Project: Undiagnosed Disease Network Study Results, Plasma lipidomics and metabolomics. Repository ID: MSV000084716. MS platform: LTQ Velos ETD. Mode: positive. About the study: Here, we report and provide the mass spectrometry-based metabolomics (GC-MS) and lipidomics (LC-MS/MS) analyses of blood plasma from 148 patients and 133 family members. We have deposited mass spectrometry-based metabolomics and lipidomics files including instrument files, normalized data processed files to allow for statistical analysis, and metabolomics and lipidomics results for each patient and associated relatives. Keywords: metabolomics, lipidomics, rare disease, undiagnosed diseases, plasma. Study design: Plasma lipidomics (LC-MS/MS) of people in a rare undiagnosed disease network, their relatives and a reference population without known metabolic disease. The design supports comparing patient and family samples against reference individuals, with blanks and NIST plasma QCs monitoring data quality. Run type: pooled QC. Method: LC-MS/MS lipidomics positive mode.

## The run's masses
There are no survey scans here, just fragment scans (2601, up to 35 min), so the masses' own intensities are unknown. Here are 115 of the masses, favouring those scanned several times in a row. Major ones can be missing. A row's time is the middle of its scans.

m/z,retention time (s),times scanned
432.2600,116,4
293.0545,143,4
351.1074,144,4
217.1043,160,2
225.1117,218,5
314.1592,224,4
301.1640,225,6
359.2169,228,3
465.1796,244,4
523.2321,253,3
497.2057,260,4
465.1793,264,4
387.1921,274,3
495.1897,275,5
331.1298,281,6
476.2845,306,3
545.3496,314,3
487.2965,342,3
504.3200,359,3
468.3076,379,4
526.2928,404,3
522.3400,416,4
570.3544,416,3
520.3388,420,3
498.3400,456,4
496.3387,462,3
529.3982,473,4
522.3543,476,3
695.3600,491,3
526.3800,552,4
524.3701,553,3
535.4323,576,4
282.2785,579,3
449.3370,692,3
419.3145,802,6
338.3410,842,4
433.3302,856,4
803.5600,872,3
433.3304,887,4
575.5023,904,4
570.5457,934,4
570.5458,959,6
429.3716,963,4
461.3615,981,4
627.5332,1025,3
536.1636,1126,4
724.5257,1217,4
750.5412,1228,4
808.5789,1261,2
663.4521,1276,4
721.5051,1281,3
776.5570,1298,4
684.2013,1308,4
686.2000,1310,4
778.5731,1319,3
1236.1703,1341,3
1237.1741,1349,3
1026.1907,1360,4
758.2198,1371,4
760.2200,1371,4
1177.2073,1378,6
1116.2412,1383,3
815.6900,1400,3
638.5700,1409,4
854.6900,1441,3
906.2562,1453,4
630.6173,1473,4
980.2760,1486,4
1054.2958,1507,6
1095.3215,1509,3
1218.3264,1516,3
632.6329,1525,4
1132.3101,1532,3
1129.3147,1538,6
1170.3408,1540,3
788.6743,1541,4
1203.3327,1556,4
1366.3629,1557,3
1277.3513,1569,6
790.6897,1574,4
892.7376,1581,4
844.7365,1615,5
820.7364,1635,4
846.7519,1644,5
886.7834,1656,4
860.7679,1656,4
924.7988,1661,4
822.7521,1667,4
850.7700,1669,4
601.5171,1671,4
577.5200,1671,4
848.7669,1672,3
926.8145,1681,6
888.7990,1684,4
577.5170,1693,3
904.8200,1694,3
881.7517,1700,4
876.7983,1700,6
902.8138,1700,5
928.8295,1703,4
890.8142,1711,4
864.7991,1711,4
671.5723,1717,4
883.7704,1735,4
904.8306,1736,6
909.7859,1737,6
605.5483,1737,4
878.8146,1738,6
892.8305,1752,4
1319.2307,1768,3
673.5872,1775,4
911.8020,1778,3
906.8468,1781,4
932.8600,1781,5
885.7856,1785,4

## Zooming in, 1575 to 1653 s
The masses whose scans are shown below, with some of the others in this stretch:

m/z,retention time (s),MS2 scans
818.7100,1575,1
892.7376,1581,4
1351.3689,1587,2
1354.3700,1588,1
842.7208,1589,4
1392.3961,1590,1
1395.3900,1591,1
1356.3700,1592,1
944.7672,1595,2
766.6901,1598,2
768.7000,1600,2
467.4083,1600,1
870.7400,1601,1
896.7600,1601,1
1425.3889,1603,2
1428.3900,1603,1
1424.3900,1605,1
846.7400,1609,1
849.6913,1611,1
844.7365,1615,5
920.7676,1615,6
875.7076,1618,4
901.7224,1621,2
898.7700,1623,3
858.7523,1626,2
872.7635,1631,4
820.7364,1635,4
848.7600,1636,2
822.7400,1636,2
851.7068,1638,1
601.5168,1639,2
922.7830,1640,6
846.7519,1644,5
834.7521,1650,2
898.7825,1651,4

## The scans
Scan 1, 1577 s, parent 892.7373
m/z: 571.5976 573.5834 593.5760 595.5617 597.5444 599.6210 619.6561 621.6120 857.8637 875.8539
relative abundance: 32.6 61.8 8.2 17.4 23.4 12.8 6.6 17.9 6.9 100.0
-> Ion formula probably C57H98NO6+.

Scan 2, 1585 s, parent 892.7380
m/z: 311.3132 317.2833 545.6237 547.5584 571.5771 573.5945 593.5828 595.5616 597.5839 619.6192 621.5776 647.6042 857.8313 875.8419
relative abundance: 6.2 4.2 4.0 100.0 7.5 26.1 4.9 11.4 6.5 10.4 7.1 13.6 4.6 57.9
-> Ion formula probably C57H98NO6+.

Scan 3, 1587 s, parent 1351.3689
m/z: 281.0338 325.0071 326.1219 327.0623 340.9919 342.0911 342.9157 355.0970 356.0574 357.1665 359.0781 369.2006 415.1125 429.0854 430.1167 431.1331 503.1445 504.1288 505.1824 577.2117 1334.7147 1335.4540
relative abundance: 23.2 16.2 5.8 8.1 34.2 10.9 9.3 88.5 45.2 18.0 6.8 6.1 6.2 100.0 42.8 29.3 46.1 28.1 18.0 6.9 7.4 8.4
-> Reads as siloxane background ion. A better scan would help confirm this.

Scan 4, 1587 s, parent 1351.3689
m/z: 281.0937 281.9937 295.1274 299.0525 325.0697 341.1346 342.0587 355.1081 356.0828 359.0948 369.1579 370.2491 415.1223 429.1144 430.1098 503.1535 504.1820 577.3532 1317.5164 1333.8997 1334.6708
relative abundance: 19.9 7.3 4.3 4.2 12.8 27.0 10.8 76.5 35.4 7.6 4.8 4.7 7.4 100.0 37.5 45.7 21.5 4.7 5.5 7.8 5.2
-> Reads as siloxane background ion. A better scan would help confirm this.

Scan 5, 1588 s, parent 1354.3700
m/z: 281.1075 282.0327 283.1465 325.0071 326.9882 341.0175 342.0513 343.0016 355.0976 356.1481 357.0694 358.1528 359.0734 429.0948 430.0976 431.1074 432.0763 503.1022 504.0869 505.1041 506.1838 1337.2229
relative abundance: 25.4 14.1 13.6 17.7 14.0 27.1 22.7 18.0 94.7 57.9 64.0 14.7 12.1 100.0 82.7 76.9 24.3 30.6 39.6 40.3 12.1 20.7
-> Reads as siloxane background ion. A better scan would help confirm this.

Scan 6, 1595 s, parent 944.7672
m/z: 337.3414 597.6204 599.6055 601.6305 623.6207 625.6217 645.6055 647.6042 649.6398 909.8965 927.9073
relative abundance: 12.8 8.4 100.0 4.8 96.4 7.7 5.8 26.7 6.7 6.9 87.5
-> Ion formula probably C61H102NO6+.

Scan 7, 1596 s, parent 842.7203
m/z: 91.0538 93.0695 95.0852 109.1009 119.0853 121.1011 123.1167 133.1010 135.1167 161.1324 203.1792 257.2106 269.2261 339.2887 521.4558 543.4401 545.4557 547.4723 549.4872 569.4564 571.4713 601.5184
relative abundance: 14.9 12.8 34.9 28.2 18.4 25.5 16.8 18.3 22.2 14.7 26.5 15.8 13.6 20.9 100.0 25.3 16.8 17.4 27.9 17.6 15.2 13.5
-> Ion C53H96NO6+, likely [M+NH4]+ of C53H92O6; structure open.
Peaks: m/z 91.0538 C7H7+; m/z 93.0695 C7H9+; m/z 95.0852 C7H11+; m/z 109.1009 C8H13+; m/z 119.0853 C9H11+; m/z 121.1011 C9H13+; m/z 123.1167 C9H15+; m/z 133.1010 C10H13+; m/z 135.1167 C10H15+; m/z 161.1324 C12H17+; m/z 203.1792 C15H23+; m/z 257.2106 C15H29O3+; m/z 269.2261 C20H29+; m/z 339.2887 C21H39O3+; m/z 521.4558 C33H61O4+; m/z 543.4401 C35H59O4+; m/z 545.4557 C35H61O4+; m/z 547.4723 C35H63O4+; m/z 549.4872 C35H65O4+; m/z 569.4564 C37H61O4+; m/z 571.4713 C37H63O4+; m/z 601.5184 C39H69O4+

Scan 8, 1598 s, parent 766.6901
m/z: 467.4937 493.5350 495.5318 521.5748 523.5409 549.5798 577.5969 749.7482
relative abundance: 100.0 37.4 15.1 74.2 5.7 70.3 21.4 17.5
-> Ion formula probably C47H92NO6+.

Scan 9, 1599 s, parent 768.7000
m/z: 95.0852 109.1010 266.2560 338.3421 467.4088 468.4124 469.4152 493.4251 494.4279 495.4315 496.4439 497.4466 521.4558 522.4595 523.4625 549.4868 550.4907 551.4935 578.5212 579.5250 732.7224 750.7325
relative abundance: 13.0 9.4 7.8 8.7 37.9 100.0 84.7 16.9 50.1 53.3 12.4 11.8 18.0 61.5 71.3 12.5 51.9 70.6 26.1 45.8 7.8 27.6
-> Fragments with one fitting formula: 109.1010 C8H13+, 95.0852 C7H11+. Formula: undetermined. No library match.

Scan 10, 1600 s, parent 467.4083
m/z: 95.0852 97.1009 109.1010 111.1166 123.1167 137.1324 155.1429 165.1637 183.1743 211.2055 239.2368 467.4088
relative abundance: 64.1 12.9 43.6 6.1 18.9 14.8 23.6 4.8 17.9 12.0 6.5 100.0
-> Ion formula probably C29H55O4+.
Peaks: m/z 95.0852 C7H11+; m/z 97.1009 C7H13+; m/z 109.1010 C8H13+; m/z 111.1166 C8H15+; m/z 123.1167 C9H15+; m/z 137.1324 C10H17+; m/z 155.1429 C10H19O+; m/z 165.1637 C12H21+; m/z 183.1743 C12H23O+; m/z 211.2055 C14H27O+; m/z 239.2368 C16H31O+; m/z 467.4088 C29H55O4+ precursor

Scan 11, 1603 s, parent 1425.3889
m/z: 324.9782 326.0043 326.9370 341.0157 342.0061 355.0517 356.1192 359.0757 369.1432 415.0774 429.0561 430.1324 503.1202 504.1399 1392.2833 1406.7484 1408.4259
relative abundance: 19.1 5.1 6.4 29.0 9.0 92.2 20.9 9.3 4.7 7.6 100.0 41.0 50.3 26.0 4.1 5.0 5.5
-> Reads as siloxane background ion. A better scan would help confirm this.

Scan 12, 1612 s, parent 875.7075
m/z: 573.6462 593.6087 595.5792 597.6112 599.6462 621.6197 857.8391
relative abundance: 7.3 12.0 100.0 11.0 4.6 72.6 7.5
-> Ion formula probably C55H96NaO6+.
Peaks: m/z 621.6197 C41H81O3+

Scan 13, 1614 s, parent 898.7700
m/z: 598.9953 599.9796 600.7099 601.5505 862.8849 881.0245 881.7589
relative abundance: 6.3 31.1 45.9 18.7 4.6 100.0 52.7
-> Ion formula probably C57H102NO6+. What was isolated is the M+2 isotope of that ion.

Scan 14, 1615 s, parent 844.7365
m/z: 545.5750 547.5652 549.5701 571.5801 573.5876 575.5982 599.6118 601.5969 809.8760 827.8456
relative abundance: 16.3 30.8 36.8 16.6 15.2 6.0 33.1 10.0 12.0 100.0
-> Ion formula probably C53H98NO6+.

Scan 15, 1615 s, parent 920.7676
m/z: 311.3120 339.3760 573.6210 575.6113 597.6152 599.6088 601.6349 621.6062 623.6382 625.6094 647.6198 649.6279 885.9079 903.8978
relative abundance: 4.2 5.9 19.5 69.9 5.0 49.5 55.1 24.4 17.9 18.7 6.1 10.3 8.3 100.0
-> Ion formula probably C59H102NO6+.

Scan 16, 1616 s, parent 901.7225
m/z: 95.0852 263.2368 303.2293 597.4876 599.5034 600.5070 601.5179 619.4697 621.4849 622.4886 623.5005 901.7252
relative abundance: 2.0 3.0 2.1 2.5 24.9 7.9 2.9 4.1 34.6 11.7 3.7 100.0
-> Ion formula probably C57H98NaO6+.
Peaks: m/z 95.0852 C7H11+; m/z 263.2368 C18H31O+; m/z 303.2293 C18H32NaO2+; m/z 597.4876 C39H65O4+; m/z 599.5034 C39H67O4+; m/z 901.7252 C57H98NaO6+ precursor

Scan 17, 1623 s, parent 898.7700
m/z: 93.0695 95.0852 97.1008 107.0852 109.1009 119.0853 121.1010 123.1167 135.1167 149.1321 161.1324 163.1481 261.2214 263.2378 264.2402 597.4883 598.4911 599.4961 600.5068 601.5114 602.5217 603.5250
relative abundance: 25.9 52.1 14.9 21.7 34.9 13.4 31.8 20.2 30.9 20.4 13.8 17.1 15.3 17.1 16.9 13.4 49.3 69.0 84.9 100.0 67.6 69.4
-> Ion formula probably C57H102NO6+. What was isolated is the M+2 isotope of that ion.

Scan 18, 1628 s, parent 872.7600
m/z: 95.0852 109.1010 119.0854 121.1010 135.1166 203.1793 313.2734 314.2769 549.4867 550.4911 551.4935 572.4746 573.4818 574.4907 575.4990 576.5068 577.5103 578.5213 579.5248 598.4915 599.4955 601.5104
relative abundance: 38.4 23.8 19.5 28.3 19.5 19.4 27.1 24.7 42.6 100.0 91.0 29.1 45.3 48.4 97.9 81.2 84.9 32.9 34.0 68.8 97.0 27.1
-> Composition C55H100NO6+; not identified further. What was isolated is the M+2 isotope of that ion.

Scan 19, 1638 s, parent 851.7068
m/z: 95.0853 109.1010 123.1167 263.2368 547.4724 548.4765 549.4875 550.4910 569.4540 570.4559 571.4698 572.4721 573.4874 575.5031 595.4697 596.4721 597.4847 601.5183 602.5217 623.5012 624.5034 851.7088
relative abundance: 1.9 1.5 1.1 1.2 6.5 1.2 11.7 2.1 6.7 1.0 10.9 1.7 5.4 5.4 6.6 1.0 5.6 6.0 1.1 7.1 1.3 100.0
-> Ion C53H96NaO6+, likely [M+Na]+ of C53H96O6; structure open.
Peaks: m/z 95.0853 C7H11+; m/z 109.1010 C8H13+; m/z 123.1167 C9H15+; m/z 263.2368 C18H31O+; m/z 547.4724 C35H63O4+; m/z 549.4875 C35H65O4+; m/z 573.4874 C37H65O4+; m/z 575.5031 C37H67O4+; m/z 595.4697 C37H64NaO4+; m/z 601.5183 C39H69O4+; m/z 623.5012 C39H68NaO4+; m/z 851.7088 C53H96NaO6+ precursor

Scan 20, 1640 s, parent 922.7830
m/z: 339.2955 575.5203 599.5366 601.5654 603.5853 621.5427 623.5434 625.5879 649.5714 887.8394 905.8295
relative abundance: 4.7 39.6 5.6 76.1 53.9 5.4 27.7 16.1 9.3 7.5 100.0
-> Composition C59H104NO6+; not identified further.

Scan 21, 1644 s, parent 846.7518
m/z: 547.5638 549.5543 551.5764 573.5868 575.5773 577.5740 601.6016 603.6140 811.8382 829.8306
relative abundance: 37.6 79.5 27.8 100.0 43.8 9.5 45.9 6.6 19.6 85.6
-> Ion formula probably C53H100NO6+.

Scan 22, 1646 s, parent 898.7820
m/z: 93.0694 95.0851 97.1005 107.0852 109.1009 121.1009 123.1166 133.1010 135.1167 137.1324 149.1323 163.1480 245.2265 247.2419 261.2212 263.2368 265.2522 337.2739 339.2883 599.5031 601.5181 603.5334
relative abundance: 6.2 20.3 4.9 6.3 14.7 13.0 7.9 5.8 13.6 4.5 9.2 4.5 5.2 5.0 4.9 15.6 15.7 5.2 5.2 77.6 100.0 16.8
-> Level 3: TG 54:5 | C57H100O6 | [M+NH4]+.
Peaks: m/z 93.0694 C7H9+; m/z 95.0851 C7H11+; m/z 97.1005 C7H13+; m/z 107.0852 C8H11+; m/z 109.1009 C8H13+; m/z 121.1009 C9H13+; m/z 123.1166 C9H15+; m/z 133.1010 C10H13+; m/z 135.1167 C10H15+; m/z 137.1324 C10H17+; m/z 149.1323 C11H17+; m/z 163.1480 C12H19+; m/z 245.2265 C18H29+; m/z 247.2419 C18H31+; m/z 261.2212 C18H29O+; m/z 263.2368 C18H31O+; m/z 265.2522 C18H33O+; m/z 337.2739 C21H37O3+; m/z 339.2883 C21H39O3+; m/z 599.5031 C39H67O4+; m/z 601.5181 C39H69O4+; m/z 603.5334 C39H71O4+

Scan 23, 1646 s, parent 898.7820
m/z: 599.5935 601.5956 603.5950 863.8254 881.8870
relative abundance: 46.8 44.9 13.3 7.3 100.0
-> Composition C57H104NO6+; not identified further. A better scan would help confirm this.

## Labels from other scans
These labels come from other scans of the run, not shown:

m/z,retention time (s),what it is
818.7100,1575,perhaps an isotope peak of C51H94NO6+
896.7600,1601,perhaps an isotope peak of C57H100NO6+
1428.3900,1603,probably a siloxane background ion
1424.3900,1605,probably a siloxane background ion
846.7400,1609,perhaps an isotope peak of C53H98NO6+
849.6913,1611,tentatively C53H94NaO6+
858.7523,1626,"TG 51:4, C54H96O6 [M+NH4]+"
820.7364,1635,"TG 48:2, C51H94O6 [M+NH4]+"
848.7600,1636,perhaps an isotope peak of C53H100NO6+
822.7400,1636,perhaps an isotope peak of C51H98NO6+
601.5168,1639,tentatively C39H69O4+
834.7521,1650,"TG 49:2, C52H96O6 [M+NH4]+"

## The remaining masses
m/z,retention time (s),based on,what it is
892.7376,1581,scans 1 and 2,tentatively C57H98NO6+
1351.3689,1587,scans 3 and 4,probably a siloxane background ion
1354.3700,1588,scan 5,probably a siloxane background ion
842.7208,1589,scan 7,probably C53H92O6 [M+NH4]+
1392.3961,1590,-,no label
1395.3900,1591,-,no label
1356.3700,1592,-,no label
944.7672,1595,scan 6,tentatively C61H102NO6+
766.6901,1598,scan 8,tentatively C47H92NO6+
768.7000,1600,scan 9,no label
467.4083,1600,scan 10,tentatively C29H55O4+
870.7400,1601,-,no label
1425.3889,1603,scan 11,probably a siloxane background ion
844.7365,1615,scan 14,tentatively C53H98NO6+
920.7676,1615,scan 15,tentatively C59H102NO6+
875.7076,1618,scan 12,tentatively C55H96NaO6+
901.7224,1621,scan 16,tentatively C57H98NaO6+
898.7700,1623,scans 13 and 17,perhaps an isotope peak of C57H102NO6+
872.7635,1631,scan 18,perhaps an isotope peak of C55H100NO6+
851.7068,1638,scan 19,probably C53H96O6 [M+Na]+
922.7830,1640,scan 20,probably C59H104NO6+
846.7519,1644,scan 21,tentatively C53H100NO6+
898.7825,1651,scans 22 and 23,"TG 54:5, C57H100O6 [M+NH4]+"